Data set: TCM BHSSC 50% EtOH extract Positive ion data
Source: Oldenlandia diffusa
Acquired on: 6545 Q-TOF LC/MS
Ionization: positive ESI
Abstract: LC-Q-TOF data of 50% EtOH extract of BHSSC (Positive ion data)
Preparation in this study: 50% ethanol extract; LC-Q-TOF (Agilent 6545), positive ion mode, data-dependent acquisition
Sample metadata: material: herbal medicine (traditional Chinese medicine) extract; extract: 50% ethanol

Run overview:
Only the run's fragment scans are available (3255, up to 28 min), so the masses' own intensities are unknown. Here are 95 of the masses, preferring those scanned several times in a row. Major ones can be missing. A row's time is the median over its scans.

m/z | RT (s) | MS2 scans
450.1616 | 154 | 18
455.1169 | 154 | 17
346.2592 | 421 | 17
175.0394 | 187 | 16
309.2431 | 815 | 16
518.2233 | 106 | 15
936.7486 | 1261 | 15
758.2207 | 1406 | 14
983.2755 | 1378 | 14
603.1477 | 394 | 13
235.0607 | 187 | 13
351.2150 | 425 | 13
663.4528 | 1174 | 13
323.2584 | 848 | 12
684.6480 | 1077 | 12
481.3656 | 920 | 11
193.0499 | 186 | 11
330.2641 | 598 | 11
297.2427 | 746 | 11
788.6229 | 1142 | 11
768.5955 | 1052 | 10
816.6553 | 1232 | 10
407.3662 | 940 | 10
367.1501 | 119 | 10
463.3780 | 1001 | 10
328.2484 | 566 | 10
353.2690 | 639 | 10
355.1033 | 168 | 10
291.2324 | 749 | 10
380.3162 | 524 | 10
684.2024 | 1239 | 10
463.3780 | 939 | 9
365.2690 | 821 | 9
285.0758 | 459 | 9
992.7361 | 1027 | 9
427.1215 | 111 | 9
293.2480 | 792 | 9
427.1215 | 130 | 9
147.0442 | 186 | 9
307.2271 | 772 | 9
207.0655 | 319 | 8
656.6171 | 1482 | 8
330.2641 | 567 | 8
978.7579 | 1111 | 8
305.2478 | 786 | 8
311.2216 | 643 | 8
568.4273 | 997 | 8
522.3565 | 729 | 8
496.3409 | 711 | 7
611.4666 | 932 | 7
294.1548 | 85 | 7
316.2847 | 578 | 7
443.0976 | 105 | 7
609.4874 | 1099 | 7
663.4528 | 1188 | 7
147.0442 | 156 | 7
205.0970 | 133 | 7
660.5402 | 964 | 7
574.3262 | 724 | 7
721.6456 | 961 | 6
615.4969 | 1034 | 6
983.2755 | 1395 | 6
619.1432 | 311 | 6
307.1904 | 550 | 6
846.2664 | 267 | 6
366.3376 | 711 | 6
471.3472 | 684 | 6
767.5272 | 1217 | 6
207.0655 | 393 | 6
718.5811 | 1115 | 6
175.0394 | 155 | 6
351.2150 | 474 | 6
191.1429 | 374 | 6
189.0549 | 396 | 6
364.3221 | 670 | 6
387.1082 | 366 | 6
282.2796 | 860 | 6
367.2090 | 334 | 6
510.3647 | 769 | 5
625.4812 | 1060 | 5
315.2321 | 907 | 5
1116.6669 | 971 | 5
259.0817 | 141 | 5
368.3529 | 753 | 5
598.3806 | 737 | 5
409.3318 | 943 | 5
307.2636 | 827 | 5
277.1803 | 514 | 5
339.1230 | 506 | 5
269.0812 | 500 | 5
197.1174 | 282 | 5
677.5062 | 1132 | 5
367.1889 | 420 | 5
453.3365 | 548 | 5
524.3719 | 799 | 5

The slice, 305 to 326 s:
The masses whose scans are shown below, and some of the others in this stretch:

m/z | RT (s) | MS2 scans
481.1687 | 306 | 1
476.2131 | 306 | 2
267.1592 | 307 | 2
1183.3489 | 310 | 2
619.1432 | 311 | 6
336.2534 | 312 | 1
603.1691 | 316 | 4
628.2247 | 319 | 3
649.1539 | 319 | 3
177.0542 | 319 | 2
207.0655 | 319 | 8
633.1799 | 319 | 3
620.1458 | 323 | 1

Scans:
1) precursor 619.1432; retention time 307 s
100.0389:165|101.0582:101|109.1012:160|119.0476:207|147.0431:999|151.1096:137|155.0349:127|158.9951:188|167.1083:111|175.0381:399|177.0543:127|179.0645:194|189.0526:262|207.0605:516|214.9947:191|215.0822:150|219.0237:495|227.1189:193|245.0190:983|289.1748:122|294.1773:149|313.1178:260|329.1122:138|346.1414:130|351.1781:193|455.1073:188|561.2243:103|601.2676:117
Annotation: Ion formula probably C30H28NaO13+. A better scan would help confirm this.
Fragment ions:
  109.1012 C8H13+
  147.0431 C9H7O2+
  151.1096 C8H16NaO+
  175.0381 C10H7O3+
  177.0543 C10H9O3+
  189.0526 C9H10NaO3+
  313.1178 C20H18NaO2+
  329.1122 C20H18NaO3+
  346.1414 C19H22O6+•
  455.1073 C25H20NaO7+

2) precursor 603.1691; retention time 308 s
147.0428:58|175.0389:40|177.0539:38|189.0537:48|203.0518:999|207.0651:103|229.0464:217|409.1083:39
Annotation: C27H32NaO14+; most likely C27H32O14 as [M+Na]+. No structure assigned. Class: Prenol lipids.
Fragment ions:
  147.0428 C9H7O2+
  189.0537 C11H9O3+
  203.0518 C6H12NaO6+
  207.0651 C11H11O4+
  229.0464 C11H10NaO4+
Possible structures for C27H32O14 [M+Na]+ (probability):
  COC(=O)C1=COC(OC2OC(CO)C(O)C(O)C2O)C2C(CO)=CC(OC(=O)C=Cc3ccc(O)c(OC)c3)C12 (0.15)
  COC(=O)C1=COC(OC2OC(CO)C(O)C(O)C2O)C2C(CO)=CC(OC(=O)C=Cc3ccc(O)c(CO)c3)C12 (0.03)
  something else (0.82)

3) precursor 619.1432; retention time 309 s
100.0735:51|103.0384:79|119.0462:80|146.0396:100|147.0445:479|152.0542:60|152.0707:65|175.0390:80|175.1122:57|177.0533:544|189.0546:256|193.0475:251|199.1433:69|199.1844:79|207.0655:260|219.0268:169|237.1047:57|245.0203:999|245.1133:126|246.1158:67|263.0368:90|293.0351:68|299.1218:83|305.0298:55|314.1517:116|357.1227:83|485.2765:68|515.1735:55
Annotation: Ion formula probably C30H28NaO13+.
Fragment ions:
  103.0384 C4H7O3+
  119.0462 C6H8NaO+
  147.0445 C9H7O2+
  175.0390 C10H7O3+
  175.1122 C12H15O+
  177.0533 C10H9O3+
  189.0546 C11H9O3+
  193.0475 C8H10NaO4+
  207.0655 C11H11O4+
  245.1133 C13H18NaO3+
  263.0368 C7H12NaO9+
  305.0298 C14H9O8+
  314.1517 C19H22O4+•
  357.1227 C25H18NaO+

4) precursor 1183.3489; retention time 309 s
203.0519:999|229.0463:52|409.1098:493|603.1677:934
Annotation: Composition C54H64NaO28+; not identified further. Class: Prenol lipids.
Fragment ions:
  203.0519 C6H12NaO6+
  229.0463 C11H10NaO4+

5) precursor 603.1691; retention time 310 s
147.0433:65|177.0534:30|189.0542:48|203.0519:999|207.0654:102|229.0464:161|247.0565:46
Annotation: C27H32NaO14+; most likely C27H32O14 as [M+Na]+. No structure assigned. Class: Prenol lipids.
Fragment ions:
  147.0433 C9H7O2+
  189.0542 C11H9O3+
  203.0519 C6H12NaO6+
  207.0654 C11H11O4+
  229.0464 C11H10NaO4+
  247.0565 C11H12NaO5+
Possible structures for C27H32O14 [M+Na]+ (probability):
  COC(=O)C1=COC(OC2OC(CO)C(O)C(O)C2O)C2C(CO)=CC(OC(=O)C=Cc3ccc(O)c(OC)c3)C12 (0.15)
  COC(=O)C1=COC(OC2OC(CO)C(O)C(O)C2O)C2C(CO)=CC(OC(=O)C=Cc3ccc(O)c(CO)c3)C12 (0.03)
  something else (0.82)

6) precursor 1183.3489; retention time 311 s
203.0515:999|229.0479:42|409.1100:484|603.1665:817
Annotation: Composition C54H64NaO28+; not identified further. Class: Prenol lipids.
Fragment ions:
  203.0515 C6H12NaO6+
  229.0479 C13H9O4+

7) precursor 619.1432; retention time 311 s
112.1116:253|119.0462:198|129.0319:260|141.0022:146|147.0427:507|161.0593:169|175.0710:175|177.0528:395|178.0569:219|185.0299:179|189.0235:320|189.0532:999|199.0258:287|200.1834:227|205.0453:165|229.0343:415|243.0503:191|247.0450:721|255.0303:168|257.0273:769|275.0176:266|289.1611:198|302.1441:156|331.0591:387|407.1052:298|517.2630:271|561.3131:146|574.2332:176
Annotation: Ion formula probably C30H28NaO13+. A better scan would help confirm this.
Fragment ions:
  119.0462 C6H8NaO+
  147.0427 C9H7O2+
  161.0593 C10H9O2+
  189.0532 C11H9O3+
  205.0453 C9H10NaO4+
  229.0343 C9H9O7+
  243.0503 C10H11O7+
  247.0450 C9H11O8+
  275.0176 C13H7O7+
  331.0591 C20H11O5+

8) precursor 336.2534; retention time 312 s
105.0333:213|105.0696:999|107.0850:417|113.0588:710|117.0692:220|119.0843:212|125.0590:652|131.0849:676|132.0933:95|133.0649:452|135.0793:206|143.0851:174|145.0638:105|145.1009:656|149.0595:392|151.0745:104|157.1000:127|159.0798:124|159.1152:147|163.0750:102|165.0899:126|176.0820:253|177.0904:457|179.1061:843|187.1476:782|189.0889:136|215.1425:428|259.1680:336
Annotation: Ion formula probably C20H34NO3+.
Fragment ions:
  105.0333 C7H5O+
  105.0696 C8H9+
  107.0850 C8H11+
  113.0588 C6H9O2+
  117.0692 C9H9+
  119.0843 C9H11+
  125.0590 C7H9O2+
  131.0849 C10H11+
  133.0649 C9H9O+
  135.0793 C9H11O+
  143.0851 C11H11+
  145.0638 C10H9O+
  145.1009 C11H13+
  149.0595 C9H9O2+
  151.0745 C9H11O2+
  157.1000 C12H13+
  159.0798 C11H11O+
  163.0750 C10H11O2+
  165.0899 C10H13O2+
  176.0820 C11H12O2+•
  177.0904 C11H13O2+
  179.1061 C11H15O2+
  187.1476 C14H19+
  259.1680 C17H23O2+

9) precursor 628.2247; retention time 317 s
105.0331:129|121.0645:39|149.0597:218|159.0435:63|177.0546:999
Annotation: C28H38NO15+; most likely C28H34O15 as [M+NH4]+. No structure assigned.
Fragment ions:
  105.0331 C7H5O+
  149.0597 C9H9O2+
  159.0435 C10H7O2+
  177.0546 C10H9O3+

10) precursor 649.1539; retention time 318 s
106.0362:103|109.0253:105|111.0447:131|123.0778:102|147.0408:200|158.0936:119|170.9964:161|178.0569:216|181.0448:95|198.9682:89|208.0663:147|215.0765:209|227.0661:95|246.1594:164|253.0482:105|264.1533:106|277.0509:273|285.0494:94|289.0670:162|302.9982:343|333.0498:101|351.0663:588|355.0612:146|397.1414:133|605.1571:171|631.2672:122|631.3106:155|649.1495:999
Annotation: Appears at about the same time as scan 9, and together they fit one molecule, C28H34O15, as [M+NH4]+ there and [M+K]+ here. That would make the ion C28H34KO15+.

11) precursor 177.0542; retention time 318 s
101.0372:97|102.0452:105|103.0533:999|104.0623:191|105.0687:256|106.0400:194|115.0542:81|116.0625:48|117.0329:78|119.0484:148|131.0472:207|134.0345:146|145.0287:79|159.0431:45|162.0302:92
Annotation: Composition C10H9O3+; not identified further.
Fragment ions:
  101.0372 C8H5+ (loss of C2H4O3)
  102.0452 C8H6+•
  103.0533 C8H7+ (loss of C2H2O3)
  104.0623 C8H8+•
  105.0687 C8H9+ (loss of C2O3)
  106.0400 C7H6O+•
  115.0542 C9H7+ (loss of CH2O3)
  117.0329 C8H5O+ (loss of C2H4O2)
  119.0484 C8H7O+ (loss of C2H2O2)
  145.0287 C9H5O2+ (loss of CH4O)
  159.0431 C10H7O2+ (loss of H2O)

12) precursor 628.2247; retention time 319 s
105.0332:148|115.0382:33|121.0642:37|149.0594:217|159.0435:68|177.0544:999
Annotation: C28H38NO15+; most likely C28H34O15 as [M+NH4]+. No structure assigned.
Fragment ions:
  105.0332 C7H5O+
  149.0594 C9H9O2+
  159.0435 C10H7O2+
  177.0544 C10H9O3+

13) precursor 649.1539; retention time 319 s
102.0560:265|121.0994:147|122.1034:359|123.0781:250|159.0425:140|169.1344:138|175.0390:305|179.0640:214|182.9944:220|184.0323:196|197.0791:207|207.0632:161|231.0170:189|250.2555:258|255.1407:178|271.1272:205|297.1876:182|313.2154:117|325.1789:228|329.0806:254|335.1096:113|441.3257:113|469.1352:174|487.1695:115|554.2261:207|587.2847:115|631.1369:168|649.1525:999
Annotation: Appears at about the same time as scan 9, and together they fit one molecule, C28H34O15, as [M+NH4]+ there and [M+K]+ here. So this ion is probably C28H34KO15+.

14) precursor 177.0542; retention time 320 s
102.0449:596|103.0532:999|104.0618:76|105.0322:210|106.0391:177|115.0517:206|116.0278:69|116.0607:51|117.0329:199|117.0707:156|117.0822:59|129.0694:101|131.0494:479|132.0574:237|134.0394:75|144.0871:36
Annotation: C10H9O3+; most likely C10H8O3 as [M+H]+. No structure assigned.
Fragment ions:
  103.0532 C8H7+ (loss of C2H2O3)
  105.0322 C7H5O+ (loss of C3H4O2)
  117.0329 C8H5O+ (loss of C2H4O2)
  131.0494 C9H7O+ (loss of CH2O2)
  132.0574 C9H8O+•

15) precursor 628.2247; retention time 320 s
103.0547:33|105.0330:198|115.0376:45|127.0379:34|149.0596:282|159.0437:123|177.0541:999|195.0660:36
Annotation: C28H38NO15+; most likely C28H34O15 as [M+NH4]+. No structure assigned.
Fragment ions:
  105.0330 C7H5O+
  115.0376 C5H7O3+
  149.0596 C9H9O2+
  159.0437 C10H7O2+
  177.0541 C10H9O3+

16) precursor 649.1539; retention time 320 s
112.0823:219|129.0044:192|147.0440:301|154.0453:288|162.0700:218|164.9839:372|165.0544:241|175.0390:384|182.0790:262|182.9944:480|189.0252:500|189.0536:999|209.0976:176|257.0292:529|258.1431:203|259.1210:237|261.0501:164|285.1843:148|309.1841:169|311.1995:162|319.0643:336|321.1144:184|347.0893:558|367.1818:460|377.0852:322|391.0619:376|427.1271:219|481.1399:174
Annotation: Elutes with scan 9, and the two masses fit one molecule, C28H34O15, as [M+NH4]+ there and [M+K]+ here. The ion is then C28H34KO15+.
Fragment ions:
  147.0440 C9H7O2+
  165.0544 C9H9O3+
  175.0390 C10H7O3+
  189.0536 C11H9O3+
  257.0292 C10H9O8+
  261.0501 C12H14KO4+
  285.1843 C19H25O2+
  309.1841 C21H25O2+
  311.1995 C21H27O2+
  319.0643 C12H15O10+
  391.0619 C13H20KO11+
  427.1271 C25H24KO4+

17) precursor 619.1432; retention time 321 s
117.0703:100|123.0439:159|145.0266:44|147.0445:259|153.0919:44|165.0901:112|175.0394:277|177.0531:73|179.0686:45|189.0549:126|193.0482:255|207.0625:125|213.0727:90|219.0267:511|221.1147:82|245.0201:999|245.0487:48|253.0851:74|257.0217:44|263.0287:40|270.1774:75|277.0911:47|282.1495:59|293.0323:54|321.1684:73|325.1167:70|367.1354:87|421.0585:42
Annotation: Ion formula probably C30H28NaO13+. A better scan would help confirm this.
Fragment ions:
  117.0703 C9H9+
  123.0439 C7H7O2+
  147.0445 C9H7O2+
  165.0901 C10H13O2+
  177.0531 C10H9O3+
  179.0686 C10H11O3+
  189.0549 C11H9O3+
  193.0482 C10H9O4+
  207.0625 C9H12NaO4+
  213.0727 C8H14NaO5+
  219.0267 C9H8NaO5+
  221.1147 C11H18NaO3+
  245.0487 C6H13O10+
  253.0851 C16H13O3+
  277.0911 C11H17O8+

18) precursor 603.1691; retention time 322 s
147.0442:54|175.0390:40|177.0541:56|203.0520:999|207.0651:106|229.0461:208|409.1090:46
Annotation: C27H32NaO14+; most likely C27H32O14 as [M+Na]+. No structure assigned. Class: Prenol lipids.
Fragment ions:
  147.0442 C9H7O2+
  177.0541 C10H9O3+
  203.0520 C6H12NaO6+
  207.0651 C11H11O4+
  229.0461 C11H10NaO4+
Possible structures for C27H32O14 [M+Na]+ (probability):
  COC(=O)C1=COC(OC2OC(CO)C(O)C(O)C2O)C2C(CO)=CC(OC(=O)C=Cc3ccc(O)c(OC)c3)C12 (0.15)
  COC(=O)C1=COC(OC2OC(CO)C(O)C(O)C2O)C2C(CO)=CC(OC(=O)C=Cc3ccc(O)c(CO)c3)C12 (0.03)
  something else (0.82)

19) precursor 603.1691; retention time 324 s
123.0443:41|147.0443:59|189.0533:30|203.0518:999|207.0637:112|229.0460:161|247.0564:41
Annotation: C27H32NaO14+; most likely C27H32O14 as [M+Na]+. No structure assigned. Class: Prenol lipids.
Fragment ions:
  123.0443 C7H7O2+
  147.0443 C9H7O2+
  203.0518 C6H12NaO6+
  207.0637 C11H11O4+
  229.0460 C11H10NaO4+
  247.0564 C11H12NaO5+
Possible structures for C27H32O14 [M+Na]+ (probability):
  COC(=O)C1=COC(OC2OC(CO)C(O)C(O)C2O)C2C(CO)=CC(OC(=O)C=Cc3ccc(O)c(OC)c3)C12 (0.15)
  COC(=O)C1=COC(OC2OC(CO)C(O)C(O)C2O)C2C(CO)=CC(OC(=O)C=Cc3ccc(O)c(CO)c3)C12 (0.03)
  something else (0.82)

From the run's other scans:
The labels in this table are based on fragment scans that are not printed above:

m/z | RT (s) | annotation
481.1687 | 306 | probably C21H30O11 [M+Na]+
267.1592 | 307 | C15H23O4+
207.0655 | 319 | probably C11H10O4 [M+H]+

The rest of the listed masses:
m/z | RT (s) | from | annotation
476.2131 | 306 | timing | probably [M+NH4]+ of the molecule that gives 481.1687 (C21H30O11)
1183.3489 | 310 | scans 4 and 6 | C54H64NaO28+
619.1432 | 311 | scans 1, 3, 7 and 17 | tentatively C30H28NaO13+
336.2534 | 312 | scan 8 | tentatively C20H34NO3+
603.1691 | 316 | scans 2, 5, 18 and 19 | probably C27H32O14 [M+Na]+
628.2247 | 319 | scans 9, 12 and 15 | probably C28H34O15 [M+NH4]+
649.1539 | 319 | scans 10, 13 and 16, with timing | probably [M+K]+ of the molecule that gives 628.2247 (C28H34O15)
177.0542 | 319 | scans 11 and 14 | probably C10H8O3 [M+H]+
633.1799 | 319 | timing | probably [M+Na]+ of the molecule that gives 628.2247 (C28H34O15)
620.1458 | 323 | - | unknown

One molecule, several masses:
- At 306 s, 2 masses probably come from one molecule, C21H30O11: 481.1687 [M+Na]+ and 476.2131 [M+NH4]+.
- At 319 s, 3 masses probably come from one molecule, C28H34O15: 628.2247 [M+NH4]+, 633.1799 [M+Na]+ and 649.1539 [M+K]+.